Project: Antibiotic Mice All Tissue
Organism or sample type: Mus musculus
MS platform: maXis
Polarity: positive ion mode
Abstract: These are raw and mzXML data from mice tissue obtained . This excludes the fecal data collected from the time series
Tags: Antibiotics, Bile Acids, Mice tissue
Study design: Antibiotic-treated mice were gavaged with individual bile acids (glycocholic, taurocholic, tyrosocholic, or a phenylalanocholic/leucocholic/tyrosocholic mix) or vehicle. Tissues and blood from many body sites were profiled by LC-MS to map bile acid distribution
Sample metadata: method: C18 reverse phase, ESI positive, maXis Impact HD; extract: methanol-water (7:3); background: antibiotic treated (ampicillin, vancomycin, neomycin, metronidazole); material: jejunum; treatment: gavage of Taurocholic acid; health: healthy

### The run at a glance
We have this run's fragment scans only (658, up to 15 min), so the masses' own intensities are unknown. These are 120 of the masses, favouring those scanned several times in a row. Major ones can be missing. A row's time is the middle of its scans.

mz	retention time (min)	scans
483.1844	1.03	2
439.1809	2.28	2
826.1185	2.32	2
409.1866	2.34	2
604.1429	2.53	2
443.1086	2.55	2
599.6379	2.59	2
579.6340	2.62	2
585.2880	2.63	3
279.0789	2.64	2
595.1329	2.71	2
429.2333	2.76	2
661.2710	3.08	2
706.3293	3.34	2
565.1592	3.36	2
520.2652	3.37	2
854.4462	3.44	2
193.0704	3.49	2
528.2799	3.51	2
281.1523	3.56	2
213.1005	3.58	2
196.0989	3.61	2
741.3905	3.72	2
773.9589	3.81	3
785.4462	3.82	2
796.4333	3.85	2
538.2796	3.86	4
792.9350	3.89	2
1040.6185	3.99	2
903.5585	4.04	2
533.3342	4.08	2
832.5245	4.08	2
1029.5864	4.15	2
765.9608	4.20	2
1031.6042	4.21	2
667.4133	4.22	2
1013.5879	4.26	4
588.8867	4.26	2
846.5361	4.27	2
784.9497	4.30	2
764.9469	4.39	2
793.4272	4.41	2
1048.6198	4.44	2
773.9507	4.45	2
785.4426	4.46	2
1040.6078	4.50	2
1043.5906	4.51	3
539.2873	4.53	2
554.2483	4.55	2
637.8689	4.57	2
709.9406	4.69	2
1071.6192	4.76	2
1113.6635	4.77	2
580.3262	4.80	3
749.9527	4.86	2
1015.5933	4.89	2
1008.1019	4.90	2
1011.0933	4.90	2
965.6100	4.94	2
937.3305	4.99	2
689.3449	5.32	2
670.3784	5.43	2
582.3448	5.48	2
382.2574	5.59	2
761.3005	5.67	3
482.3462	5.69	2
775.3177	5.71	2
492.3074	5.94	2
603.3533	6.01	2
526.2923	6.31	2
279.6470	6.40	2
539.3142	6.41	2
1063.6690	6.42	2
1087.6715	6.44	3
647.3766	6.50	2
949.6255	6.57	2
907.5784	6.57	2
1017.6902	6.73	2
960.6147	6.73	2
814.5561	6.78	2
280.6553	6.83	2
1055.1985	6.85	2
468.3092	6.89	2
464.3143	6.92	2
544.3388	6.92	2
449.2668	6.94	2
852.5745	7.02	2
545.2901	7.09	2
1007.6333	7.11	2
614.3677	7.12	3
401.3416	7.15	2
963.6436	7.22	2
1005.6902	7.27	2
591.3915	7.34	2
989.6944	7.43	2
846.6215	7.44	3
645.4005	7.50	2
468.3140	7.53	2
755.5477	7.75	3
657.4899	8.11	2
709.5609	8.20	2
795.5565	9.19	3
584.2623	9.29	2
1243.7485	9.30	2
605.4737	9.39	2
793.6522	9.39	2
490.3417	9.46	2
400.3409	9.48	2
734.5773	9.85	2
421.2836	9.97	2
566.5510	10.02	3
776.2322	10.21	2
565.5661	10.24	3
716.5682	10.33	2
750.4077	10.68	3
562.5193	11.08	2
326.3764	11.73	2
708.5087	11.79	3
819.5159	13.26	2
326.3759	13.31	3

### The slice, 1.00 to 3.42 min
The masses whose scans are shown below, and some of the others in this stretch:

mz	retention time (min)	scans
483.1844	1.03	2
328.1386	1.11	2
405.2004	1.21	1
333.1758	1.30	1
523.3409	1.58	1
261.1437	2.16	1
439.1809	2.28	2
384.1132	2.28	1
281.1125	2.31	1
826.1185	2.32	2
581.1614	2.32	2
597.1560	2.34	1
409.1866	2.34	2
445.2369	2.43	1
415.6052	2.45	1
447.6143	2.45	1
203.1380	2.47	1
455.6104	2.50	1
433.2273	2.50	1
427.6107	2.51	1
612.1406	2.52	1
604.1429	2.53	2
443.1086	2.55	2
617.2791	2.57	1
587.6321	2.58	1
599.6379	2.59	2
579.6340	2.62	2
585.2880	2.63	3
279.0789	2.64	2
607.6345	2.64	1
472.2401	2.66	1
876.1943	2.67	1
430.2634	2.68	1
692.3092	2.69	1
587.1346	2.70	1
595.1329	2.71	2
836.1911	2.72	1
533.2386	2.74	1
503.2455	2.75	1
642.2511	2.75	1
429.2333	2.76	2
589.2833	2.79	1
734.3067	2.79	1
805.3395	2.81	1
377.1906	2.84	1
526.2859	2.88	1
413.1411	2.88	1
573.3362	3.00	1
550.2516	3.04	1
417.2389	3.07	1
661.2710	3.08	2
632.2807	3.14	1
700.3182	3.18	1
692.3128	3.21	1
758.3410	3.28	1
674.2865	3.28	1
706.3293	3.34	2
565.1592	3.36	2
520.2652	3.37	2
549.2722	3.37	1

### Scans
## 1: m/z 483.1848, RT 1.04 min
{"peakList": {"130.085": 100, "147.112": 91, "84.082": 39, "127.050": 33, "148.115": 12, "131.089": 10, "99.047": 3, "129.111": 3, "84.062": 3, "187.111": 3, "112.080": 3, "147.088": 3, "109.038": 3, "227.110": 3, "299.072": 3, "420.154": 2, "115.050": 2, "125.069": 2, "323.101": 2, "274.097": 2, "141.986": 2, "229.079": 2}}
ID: Small ions: 147.112 C6H15N2O2+, 84.082 C5H10N+.

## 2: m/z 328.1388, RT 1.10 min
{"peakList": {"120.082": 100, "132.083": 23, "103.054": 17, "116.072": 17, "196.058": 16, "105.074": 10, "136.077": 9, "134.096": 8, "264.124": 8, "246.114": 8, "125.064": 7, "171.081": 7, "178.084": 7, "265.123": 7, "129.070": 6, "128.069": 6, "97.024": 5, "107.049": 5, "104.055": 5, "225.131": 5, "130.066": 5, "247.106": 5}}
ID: Ion formula probably C15H22NO7+. (p = 0.54).
Fragment ions:
  103.054 = C8H7+
  107.049 = C7H7O+
  116.072 = C5H10NO2+
  120.082 = C8H10N+
  129.070 = C10H9+ loss of C5H13NO7
  130.066 = C9H8N+ loss of C6H14O7
  132.083 = C9H10N+ loss of C6H12O7
  134.096 = C9H12N+ loss of C6H10O7
  136.077 = C8H10NO+ loss of C7H12O6
  171.081 = C12H11O+
  246.114 = C14H16NO3+
  264.124 = C14H18NO4+ loss of CH2O2 + H2O

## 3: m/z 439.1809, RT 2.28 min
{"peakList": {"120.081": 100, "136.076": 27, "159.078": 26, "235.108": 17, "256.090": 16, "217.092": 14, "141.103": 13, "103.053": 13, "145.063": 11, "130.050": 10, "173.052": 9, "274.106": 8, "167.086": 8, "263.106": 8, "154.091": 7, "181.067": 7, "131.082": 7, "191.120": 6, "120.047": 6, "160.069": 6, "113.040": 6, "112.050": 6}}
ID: Tentative formulas, best first: C23H27N4O3S+, score 0.15.

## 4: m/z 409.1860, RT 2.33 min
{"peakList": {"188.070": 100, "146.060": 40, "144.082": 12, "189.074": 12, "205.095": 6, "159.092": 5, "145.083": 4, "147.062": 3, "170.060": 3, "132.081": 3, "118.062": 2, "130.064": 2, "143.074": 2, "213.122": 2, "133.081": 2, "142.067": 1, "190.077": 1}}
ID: Composition C22H25N4O4+; not identified further. (p = 0.99). Class: Indoles and derivatives.
Fragment ions:
  144.082 = C10H10N+
  146.060 = C9H8NO+
  159.092 = C10H11N2+
  205.095 = C6H13N4O4+

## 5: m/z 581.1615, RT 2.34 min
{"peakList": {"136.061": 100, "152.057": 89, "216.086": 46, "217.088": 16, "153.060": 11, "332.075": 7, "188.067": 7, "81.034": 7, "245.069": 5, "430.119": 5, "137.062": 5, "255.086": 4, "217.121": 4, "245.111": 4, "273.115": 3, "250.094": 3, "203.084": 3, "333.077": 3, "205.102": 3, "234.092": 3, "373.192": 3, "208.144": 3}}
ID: Likely formula C20H25N10O9P ([M+H]+, ion C20H26N10O9P+). (p = 0.79). Class: Purine nucleotides.
Fragment ions:
  81.034 = C5H5O+
Candidates for C20H25N10O9P [M+H]+, with the chance of each:
  Nc1nc2c(ncn2C2CC(O)C(COP(=O)(O)OC3CC(n4cnc5c(N)ncnc54)OC3CO)O2)c(=O)[nH]1 0.25
  Nc1nc2c(ncn2C2CC(O)C(COP(=O)(O)OCC3OC(n4cnc5c(N)ncnc54)CC3O)O2)c(=O)[nH]1 0.20
  Nc1nc2c(ncn2C2CC(OP(=O)(O)OCC3OC(n4cnc5c(N)ncnc54)CC3O)C(CO)O2)c(=O)[nH]1 0.06
  Nc1nc2c(ncn2C2OC(CO)CC2OP(=O)(O)OCC2OC(n3cnc4c(N)ncnc43)CC2O)c(=O)[nH]1 0.04
  not listed 0.45

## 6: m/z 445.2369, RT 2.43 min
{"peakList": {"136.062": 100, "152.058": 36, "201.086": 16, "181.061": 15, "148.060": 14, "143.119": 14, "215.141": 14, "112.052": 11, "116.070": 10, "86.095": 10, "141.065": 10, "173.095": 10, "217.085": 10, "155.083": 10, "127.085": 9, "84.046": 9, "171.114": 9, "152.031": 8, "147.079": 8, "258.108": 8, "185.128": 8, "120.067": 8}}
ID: Small ions: 116.070 C5H10NO2+, 86.095 C5H12N+, 84.046 C4H6NO+.

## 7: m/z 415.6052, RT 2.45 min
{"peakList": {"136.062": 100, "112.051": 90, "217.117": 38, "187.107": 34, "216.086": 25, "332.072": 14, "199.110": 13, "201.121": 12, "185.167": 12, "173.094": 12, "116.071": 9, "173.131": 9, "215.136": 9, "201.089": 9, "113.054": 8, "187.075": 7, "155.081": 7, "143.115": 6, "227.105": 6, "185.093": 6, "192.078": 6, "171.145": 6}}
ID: Small ions: 116.071 C5H10NO2+.

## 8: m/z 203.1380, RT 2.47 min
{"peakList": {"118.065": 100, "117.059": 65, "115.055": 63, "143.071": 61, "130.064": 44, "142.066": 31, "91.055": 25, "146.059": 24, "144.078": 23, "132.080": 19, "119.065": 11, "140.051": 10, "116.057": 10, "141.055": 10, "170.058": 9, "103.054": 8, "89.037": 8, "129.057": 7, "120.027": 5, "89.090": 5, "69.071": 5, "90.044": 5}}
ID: Ion formula probably C9H19N2O3+. (p = 0.51).
Fragment ions:
  69.071 = C5H9+ loss of C4H10N2O3
  89.037 = C2H5N2O2+ loss of C7H14O
  91.055 = C7H7+
  103.054 = C8H7+
  118.065 = C8H8N+
  132.080 = C9H10N+
  143.071 = C7H11O3+ loss of C2H8N2

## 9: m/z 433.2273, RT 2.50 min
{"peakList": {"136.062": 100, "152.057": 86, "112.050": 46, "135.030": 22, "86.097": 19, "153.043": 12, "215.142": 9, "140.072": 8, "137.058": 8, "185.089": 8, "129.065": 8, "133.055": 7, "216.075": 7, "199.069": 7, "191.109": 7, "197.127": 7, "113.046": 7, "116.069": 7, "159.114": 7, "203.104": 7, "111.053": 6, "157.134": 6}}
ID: Small ions: 116.069 C5H10NO2+, 86.097 C5H12N+.

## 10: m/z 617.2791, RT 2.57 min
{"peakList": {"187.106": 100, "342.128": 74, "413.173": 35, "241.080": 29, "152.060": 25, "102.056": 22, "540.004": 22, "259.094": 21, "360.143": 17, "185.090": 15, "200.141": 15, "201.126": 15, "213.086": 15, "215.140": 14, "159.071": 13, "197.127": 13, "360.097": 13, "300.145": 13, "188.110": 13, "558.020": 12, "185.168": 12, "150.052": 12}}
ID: Ion formula probably C25H41N6O12+. This ion alone may not settle the call. (p = 0.52).
Fragment ions:
  102.056 = C4H8NO2+
  150.052 = C3H8N3O4+
  197.127 = C5H17N4O4+
  200.141 = C9H18N3O2+
  201.126 = C9H17N2O3+
  215.140 = C10H19N2O3+

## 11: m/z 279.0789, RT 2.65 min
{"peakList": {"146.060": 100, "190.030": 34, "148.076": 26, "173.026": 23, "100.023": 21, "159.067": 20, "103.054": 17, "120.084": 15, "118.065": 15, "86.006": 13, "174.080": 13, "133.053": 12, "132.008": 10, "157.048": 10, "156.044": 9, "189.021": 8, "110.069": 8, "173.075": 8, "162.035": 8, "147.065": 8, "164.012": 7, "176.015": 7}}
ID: [M+H]+ of C13H14N2O3S; best candidate, uncertain: O=C(O)C1CSC(Cc2c[nH]c3ccc(O)cc23)N1. This scan alone may not settle the call. (p = 0.68).
Fragment ions:
  86.006 = C3H4NS+ loss of C10H11NO3
  100.023 = C4H6NS+ loss of C9H9NO3
  103.054 = C8H7+ loss of C5H8N2O3S
  118.065 = C8H8N+ loss of C5H7NO3S
  146.060 = C9H8NO+ loss of C4H7NO2S
  148.076 = C9H10NO+ loss of C4H5NO2S
  156.044 = C10H6NO+ loss of C3H9NO2S
  173.026 = C7H9O3S+ loss of C6H6N2
Candidates for C13H14N2O3S [M+H]+, with the chance of each:
  O=C(O)C1CSC(Cc2c[nH]c3ccc(O)cc23)N1 0.68
  not listed 0.32

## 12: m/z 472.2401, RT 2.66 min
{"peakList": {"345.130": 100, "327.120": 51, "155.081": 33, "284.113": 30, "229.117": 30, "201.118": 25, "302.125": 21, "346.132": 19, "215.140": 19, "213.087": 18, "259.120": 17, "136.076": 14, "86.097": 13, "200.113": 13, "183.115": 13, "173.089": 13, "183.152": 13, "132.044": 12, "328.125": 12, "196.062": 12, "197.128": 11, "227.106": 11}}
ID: Small ions: 86.097 C5H12N+.

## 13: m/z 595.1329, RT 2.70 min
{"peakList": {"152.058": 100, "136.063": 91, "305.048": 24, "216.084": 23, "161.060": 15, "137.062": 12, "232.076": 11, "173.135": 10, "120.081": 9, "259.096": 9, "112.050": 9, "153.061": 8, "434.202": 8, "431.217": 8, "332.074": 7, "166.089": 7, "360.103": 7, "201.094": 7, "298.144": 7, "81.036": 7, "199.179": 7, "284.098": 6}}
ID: Small ions: 81.036 C5H5O+.

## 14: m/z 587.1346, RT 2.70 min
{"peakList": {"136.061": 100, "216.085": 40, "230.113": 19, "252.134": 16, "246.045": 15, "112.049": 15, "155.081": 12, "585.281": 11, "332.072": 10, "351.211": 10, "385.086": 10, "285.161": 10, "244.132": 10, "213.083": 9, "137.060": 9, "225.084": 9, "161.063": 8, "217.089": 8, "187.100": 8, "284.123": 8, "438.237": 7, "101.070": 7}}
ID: Small ions: 112.049 C4H6N3O+, 101.070 C4H9N2O+.

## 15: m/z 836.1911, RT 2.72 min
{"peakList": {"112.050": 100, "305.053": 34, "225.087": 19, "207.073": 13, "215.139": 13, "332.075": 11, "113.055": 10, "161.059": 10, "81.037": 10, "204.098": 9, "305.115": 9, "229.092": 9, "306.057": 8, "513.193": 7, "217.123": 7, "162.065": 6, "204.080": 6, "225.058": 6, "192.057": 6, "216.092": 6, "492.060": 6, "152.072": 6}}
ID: Ion formula probably C29H40N7O18P2+. (p = 0.66).
Fragment ions:
  112.050 = C4H6N3O+
Candidates for C29H39N7O18P2 [M+H]+, with the chance of each:
  Cc1cn(C2CC(OP(=O)(O)OCC3OC(n4cc(C)c(=O)[nH]c4=O)CC3OP(=O)(O)OCC3OC(n4ccc(N)nc4=O)CC3O)C(CO)O2)c(=O)[nH]c1=O 0.40
  Cc1cn(C2CC(O)C(COP(=O)(O)OC3CC(n4ccc(N)nc4=O)OC3COP(=O)(O)OC3CC(n4cc(C)c(=O)[nH]c4=O)OC3CO)O2)c(=O)[nH]c1=O 0.14
  Cc1cn(C2CC(O)C(COP(=O)(O)OC3CC(n4ccc(NP(=O)(O)OC5CC(n6cc(C)c(=O)[nH]c6=O)OC5CO)nc4=O)OC3CO)O2)c(=O)[nH]c1=O 0.05
  not listed 0.41

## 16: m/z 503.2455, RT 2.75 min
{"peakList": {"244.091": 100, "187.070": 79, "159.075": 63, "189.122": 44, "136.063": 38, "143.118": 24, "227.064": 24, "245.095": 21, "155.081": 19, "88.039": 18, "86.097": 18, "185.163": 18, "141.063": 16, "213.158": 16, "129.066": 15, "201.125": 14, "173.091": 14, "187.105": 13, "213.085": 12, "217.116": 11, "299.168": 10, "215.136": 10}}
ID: Small ions: 88.039 C3H6NO2+, 86.097 C5H12N+.

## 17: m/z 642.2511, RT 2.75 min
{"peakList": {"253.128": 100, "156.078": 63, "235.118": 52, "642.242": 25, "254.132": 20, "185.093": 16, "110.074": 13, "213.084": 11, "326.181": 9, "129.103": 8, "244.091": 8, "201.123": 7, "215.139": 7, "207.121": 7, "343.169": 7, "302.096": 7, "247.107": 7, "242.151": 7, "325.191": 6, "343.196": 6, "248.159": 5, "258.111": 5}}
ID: Likely formula C29H35N7O10 ([M+H]+, ion C29H36N7O10+). This scan alone may not settle the call. (p = 0.91).
Fragment ions:
  129.103 = C6H13N2O+
  156.078 = C6H10N3O2+
  185.093 = C8H13N2O3+
  201.123 = C9H17N2O3+
  213.084 = C4H13N4O6+
  215.139 = C10H19N2O3+
  242.151 = C11H20N3O3+
  248.159 = C10H22N3O4+
Candidates for C29H35N7O10 [M+H]+, with the chance of each:
  O=C(O)CC(NC(=O)C(Cc1ccc(O)cc1)NC(=O)C1CCC(=O)N1)C(=O)N1CCCC1C(=O)NC(Cc1cnc[nH]1)C(=O)O (in silico) 0.20
  not listed 0.80

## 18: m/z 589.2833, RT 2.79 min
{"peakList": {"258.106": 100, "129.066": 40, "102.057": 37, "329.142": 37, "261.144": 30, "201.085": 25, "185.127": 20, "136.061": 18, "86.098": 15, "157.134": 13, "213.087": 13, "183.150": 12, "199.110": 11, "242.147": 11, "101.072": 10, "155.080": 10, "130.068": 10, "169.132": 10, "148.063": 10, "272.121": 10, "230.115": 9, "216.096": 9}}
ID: Small ions: 102.057 C4H8NO2+, 101.072 C4H9N2O+, 86.098 C5H12N+.

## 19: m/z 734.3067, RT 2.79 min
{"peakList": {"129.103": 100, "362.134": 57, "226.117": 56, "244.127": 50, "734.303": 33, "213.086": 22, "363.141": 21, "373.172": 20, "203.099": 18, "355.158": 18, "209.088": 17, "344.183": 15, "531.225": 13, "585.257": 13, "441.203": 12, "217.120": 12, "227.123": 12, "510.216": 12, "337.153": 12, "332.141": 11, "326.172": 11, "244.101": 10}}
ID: Likely formula C29H47N7O13S ([M+H]+, ion C29H48N7O13S+). This scan alone may not settle the call. (p = 0.79).
Fragment ions:
  129.103 = C6H13N2O+
  244.127 = C5H18N5O6+
  734.303 = precursor

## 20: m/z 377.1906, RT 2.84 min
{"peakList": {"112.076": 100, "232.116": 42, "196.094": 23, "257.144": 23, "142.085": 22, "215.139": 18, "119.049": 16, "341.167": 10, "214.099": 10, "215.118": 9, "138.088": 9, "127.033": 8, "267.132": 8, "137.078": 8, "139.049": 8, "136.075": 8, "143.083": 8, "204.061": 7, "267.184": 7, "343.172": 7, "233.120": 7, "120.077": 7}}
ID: Neutral losses: C6H10O5 to 215.139.

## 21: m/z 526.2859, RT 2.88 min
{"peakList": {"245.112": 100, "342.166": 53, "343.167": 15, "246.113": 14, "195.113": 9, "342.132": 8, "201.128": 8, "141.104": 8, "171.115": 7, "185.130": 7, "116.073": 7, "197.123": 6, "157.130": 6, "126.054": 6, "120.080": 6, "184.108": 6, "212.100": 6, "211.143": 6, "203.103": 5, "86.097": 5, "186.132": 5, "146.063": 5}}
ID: Ion formula probably C24H40N5O8+. (p = 0.73).
Fragment ions:
  86.097 = C5H12N+
  116.073 = C5H10NO2+
  120.080 = C8H10N+
  141.104 = C7H13N2O+
  171.115 = C8H15N2O2+
  184.108 = C8H14N3O2+
  185.130 = C9H17N2O2+
  195.113 = C10H15N2O2+
  197.123 = C5H17N4O4+
  201.128 = C14H17O+
  203.103 = C8H15N2O4+
  342.132 = C14H20N3O7+ loss of C10H20N2O
Candidates for C24H39N5O8 [M+H]+, with the chance of each:
  CCC(C)C(N)C(=O)NC(C)C(=O)N1CCCC1C(=O)N1CCCC1C(=O)NC(CCC(=O)O)C(=O)O 0.20
  CCC(C)C(NC(=O)C(C)N)C(=O)N1CCCC1C(=O)N1CCCC1C(=O)NC(CCC(=O)O)C(=O)O (in silico) 0.04
  CC(C)CC(NC(=O)C(C)N)C(=O)N1CCCC1C(=O)N1CCCC1C(=O)NC(CCC(=O)O)C(=O)O (in silico) 0.04
  not listed 0.72

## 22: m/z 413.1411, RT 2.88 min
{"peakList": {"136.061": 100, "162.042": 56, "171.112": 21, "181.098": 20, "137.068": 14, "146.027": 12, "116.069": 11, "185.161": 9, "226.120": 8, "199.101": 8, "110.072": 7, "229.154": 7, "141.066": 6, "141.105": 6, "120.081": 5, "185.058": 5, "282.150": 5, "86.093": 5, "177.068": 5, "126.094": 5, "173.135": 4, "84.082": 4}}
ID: [M+H]+ of C15H20N6O8; best candidate, uncertain: N6-Threonylcarbamoyladenosine, CC(O)C(NC(=O)Nc1ncnc2c1ncn2C1OC(CO)C(O)C1O)C(=O)O. (p = 0.53). Class: Purine nucleosides.
Fragment ions:
  84.082 = C5H10N+
  110.072 = C5H8N3+
  120.081 = C8H10N+
  126.094 = C7H12NO+
  141.066 = C6H9N2O2+
  141.105 = C7H13N2O+
  177.068 = C9H9N2O2+
  181.098 = C9H13N2O2+
  226.120 = C10H16N3O3+ loss of C5H5N3O5
Candidates for C15H20N6O8 [M+H]+, with the chance of each:
  N6-Threonylcarbamoyladenosine, CC(O)C(NC(=O)Nc1ncnc2c1ncn2C1OC(CO)C(O)C1O)C(=O)O 0.53
  not listed 0.47

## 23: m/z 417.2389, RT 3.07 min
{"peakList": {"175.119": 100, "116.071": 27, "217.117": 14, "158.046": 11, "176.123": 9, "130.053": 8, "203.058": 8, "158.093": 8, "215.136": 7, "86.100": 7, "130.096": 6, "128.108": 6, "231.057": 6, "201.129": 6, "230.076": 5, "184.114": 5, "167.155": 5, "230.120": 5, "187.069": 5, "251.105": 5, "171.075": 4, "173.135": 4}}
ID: Ion formula probably C18H33N4O7+. This spectrum alone may not be enough to confirm it. (p = 0.63).
Fragment ions:
  116.071 = C5H10NO2+
  128.108 = C7H14NO+
  130.096 = C5H12N3O+
  158.046 = C6H8NO4+
  158.093 = C6H12N3O2+
  167.155 = C10H19N2+
  171.075 = C7H11N2O3+
  173.135 = C13H17+
  175.119 = C6H15N4O2+
  184.114 = C13H14N+
  201.129 = C14H17O+
  217.117 = C9H17N2O4+
  230.076 = C8H12N3O5+ loss of C10H21NO2

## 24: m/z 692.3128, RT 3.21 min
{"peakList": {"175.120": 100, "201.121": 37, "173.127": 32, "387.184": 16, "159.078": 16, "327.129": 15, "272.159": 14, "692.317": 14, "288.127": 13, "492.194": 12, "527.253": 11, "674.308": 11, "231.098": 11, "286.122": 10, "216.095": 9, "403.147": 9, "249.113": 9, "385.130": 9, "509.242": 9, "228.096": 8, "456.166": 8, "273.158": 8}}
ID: Neutral losses: H2O to 674.308.

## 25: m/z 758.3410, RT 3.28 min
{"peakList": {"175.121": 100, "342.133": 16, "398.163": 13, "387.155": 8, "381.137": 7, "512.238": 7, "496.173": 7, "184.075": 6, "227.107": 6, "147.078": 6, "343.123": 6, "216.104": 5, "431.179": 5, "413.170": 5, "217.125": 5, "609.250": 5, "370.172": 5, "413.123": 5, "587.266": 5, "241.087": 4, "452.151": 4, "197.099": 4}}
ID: Tentative formulas, best first: C39H52NO14+, score 0.15.

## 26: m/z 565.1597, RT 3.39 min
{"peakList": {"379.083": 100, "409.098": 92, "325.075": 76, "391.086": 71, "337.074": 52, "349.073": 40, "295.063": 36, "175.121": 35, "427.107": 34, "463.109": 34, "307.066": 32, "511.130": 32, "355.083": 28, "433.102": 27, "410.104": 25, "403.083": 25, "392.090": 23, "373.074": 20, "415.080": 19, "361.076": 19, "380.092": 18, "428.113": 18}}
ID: Tentative: Isoschaftoside (C26H28O14, [M+H]+), O=c1cc(-c2ccc(O)cc2)oc2c(C3OC(CO)C(O)C(O)C3O)c(O)c(C3OCC(O)C(O)C3O)c(O)c12, or a close isomer. Alternative with the same formula: Schaftoside (O=c1cc(-c2ccc(O)cc2)oc2c(C3OCC(O)C(O)C3O)c(O)c(C3OC(CO)C(O)C(O)C3O)c(O)c12).
Fragment ions:
  295.063 = C17H11O5+
  307.066 = C11H15O10+
  337.074 = C19H13O6+
  355.083 = C19H15O7+
  361.076 = C14H17O11+
  373.074 = C15H17O11+ loss of C11H12O3
  391.086 = C15H19O12+ loss of C11H10O2
  403.083 = C23H15O7+
  409.098 = C15H21O13+ loss of C11H8O
  415.080 = C24H15O7+

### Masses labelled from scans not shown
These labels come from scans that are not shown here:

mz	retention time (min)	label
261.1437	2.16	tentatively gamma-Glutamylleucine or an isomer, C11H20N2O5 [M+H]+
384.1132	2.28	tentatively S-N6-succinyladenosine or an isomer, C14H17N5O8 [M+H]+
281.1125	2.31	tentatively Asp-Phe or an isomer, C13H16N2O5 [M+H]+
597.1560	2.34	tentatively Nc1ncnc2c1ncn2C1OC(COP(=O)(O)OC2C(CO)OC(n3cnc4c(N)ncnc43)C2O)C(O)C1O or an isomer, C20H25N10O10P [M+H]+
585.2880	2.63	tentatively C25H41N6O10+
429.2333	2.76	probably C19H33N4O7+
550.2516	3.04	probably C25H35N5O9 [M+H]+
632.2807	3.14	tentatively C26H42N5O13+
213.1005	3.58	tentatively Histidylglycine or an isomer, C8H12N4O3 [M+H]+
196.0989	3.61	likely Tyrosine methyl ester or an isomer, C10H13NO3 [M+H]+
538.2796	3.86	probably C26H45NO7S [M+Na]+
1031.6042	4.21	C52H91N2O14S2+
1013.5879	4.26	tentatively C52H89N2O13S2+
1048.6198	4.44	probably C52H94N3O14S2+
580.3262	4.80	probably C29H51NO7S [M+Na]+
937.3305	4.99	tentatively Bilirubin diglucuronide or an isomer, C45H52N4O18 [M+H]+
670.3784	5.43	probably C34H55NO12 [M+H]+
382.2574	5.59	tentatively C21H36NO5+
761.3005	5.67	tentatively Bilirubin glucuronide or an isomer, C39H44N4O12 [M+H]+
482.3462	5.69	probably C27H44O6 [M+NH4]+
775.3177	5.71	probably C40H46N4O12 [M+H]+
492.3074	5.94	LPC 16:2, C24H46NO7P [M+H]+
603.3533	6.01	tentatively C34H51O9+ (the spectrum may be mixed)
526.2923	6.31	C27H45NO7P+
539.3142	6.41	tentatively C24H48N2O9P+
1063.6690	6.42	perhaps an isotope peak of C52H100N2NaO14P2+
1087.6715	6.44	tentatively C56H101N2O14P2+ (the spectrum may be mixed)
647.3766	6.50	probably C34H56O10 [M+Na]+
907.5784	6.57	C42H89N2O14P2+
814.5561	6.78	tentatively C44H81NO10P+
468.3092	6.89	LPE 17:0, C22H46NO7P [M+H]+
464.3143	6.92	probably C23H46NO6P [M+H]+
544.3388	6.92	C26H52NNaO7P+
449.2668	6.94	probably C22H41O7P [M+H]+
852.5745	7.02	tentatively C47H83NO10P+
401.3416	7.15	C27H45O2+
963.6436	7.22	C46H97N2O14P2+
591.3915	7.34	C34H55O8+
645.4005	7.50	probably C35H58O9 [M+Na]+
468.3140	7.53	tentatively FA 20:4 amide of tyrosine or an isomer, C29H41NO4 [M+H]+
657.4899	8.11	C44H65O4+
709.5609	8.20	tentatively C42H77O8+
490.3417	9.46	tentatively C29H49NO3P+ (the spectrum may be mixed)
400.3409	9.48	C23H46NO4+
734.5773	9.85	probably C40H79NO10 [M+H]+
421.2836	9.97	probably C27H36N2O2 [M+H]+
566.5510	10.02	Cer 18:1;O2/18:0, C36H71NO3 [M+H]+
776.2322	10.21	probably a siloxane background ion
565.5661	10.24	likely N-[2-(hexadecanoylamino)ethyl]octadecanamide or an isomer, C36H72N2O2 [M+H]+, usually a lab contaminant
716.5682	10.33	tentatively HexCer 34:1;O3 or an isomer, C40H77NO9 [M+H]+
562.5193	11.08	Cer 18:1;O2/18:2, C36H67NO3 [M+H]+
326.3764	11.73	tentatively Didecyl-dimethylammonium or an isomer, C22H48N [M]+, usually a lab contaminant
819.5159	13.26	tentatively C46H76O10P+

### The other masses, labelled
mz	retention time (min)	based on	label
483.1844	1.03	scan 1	unlabelled
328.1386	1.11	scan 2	tentatively C15H22NO7+
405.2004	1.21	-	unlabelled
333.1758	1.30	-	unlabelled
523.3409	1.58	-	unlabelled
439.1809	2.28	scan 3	unlabelled
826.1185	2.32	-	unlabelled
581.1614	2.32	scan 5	probably C20H25N10O9P [M+H]+
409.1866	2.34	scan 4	C22H25N4O4+
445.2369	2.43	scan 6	unlabelled
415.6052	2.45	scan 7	unlabelled
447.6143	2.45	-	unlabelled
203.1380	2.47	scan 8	tentatively C9H19N2O3+
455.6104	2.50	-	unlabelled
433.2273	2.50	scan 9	unlabelled
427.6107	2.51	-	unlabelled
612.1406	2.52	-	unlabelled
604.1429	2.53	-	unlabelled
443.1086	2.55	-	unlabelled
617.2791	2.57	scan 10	tentatively C25H41N6O12+
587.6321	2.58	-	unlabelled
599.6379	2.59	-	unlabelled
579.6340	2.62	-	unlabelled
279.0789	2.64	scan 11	tentatively O=C(O)C1CSC(Cc2c[nH]c3ccc(O)cc23)N1, C13H14N2O3S [M+H]+
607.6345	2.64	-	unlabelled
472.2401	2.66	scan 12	unlabelled
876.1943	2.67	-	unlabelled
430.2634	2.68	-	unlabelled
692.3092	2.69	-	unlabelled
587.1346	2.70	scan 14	unlabelled
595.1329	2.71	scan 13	unlabelled
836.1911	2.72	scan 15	tentatively C29H40N7O18P2+
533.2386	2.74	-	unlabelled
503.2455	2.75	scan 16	unlabelled
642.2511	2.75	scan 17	probably C29H35N7O10 [M+H]+
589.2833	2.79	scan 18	unlabelled
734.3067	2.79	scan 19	probably C29H47N7O13S [M+H]+
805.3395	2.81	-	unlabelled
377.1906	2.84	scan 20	unlabelled
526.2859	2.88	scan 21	tentatively C24H40N5O8+
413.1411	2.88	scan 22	tentatively N6-Threonylcarbamoyladenosine, C15H20N6O8 [M+H]+
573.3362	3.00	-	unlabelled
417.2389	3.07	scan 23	tentatively C18H33N4O7+
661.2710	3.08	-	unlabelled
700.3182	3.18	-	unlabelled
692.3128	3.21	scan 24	unlabelled
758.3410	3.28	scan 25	unlabelled
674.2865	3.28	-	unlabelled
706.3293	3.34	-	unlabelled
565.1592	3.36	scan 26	tentatively Isoschaftoside or an isomer, C26H28O14 [M+H]+
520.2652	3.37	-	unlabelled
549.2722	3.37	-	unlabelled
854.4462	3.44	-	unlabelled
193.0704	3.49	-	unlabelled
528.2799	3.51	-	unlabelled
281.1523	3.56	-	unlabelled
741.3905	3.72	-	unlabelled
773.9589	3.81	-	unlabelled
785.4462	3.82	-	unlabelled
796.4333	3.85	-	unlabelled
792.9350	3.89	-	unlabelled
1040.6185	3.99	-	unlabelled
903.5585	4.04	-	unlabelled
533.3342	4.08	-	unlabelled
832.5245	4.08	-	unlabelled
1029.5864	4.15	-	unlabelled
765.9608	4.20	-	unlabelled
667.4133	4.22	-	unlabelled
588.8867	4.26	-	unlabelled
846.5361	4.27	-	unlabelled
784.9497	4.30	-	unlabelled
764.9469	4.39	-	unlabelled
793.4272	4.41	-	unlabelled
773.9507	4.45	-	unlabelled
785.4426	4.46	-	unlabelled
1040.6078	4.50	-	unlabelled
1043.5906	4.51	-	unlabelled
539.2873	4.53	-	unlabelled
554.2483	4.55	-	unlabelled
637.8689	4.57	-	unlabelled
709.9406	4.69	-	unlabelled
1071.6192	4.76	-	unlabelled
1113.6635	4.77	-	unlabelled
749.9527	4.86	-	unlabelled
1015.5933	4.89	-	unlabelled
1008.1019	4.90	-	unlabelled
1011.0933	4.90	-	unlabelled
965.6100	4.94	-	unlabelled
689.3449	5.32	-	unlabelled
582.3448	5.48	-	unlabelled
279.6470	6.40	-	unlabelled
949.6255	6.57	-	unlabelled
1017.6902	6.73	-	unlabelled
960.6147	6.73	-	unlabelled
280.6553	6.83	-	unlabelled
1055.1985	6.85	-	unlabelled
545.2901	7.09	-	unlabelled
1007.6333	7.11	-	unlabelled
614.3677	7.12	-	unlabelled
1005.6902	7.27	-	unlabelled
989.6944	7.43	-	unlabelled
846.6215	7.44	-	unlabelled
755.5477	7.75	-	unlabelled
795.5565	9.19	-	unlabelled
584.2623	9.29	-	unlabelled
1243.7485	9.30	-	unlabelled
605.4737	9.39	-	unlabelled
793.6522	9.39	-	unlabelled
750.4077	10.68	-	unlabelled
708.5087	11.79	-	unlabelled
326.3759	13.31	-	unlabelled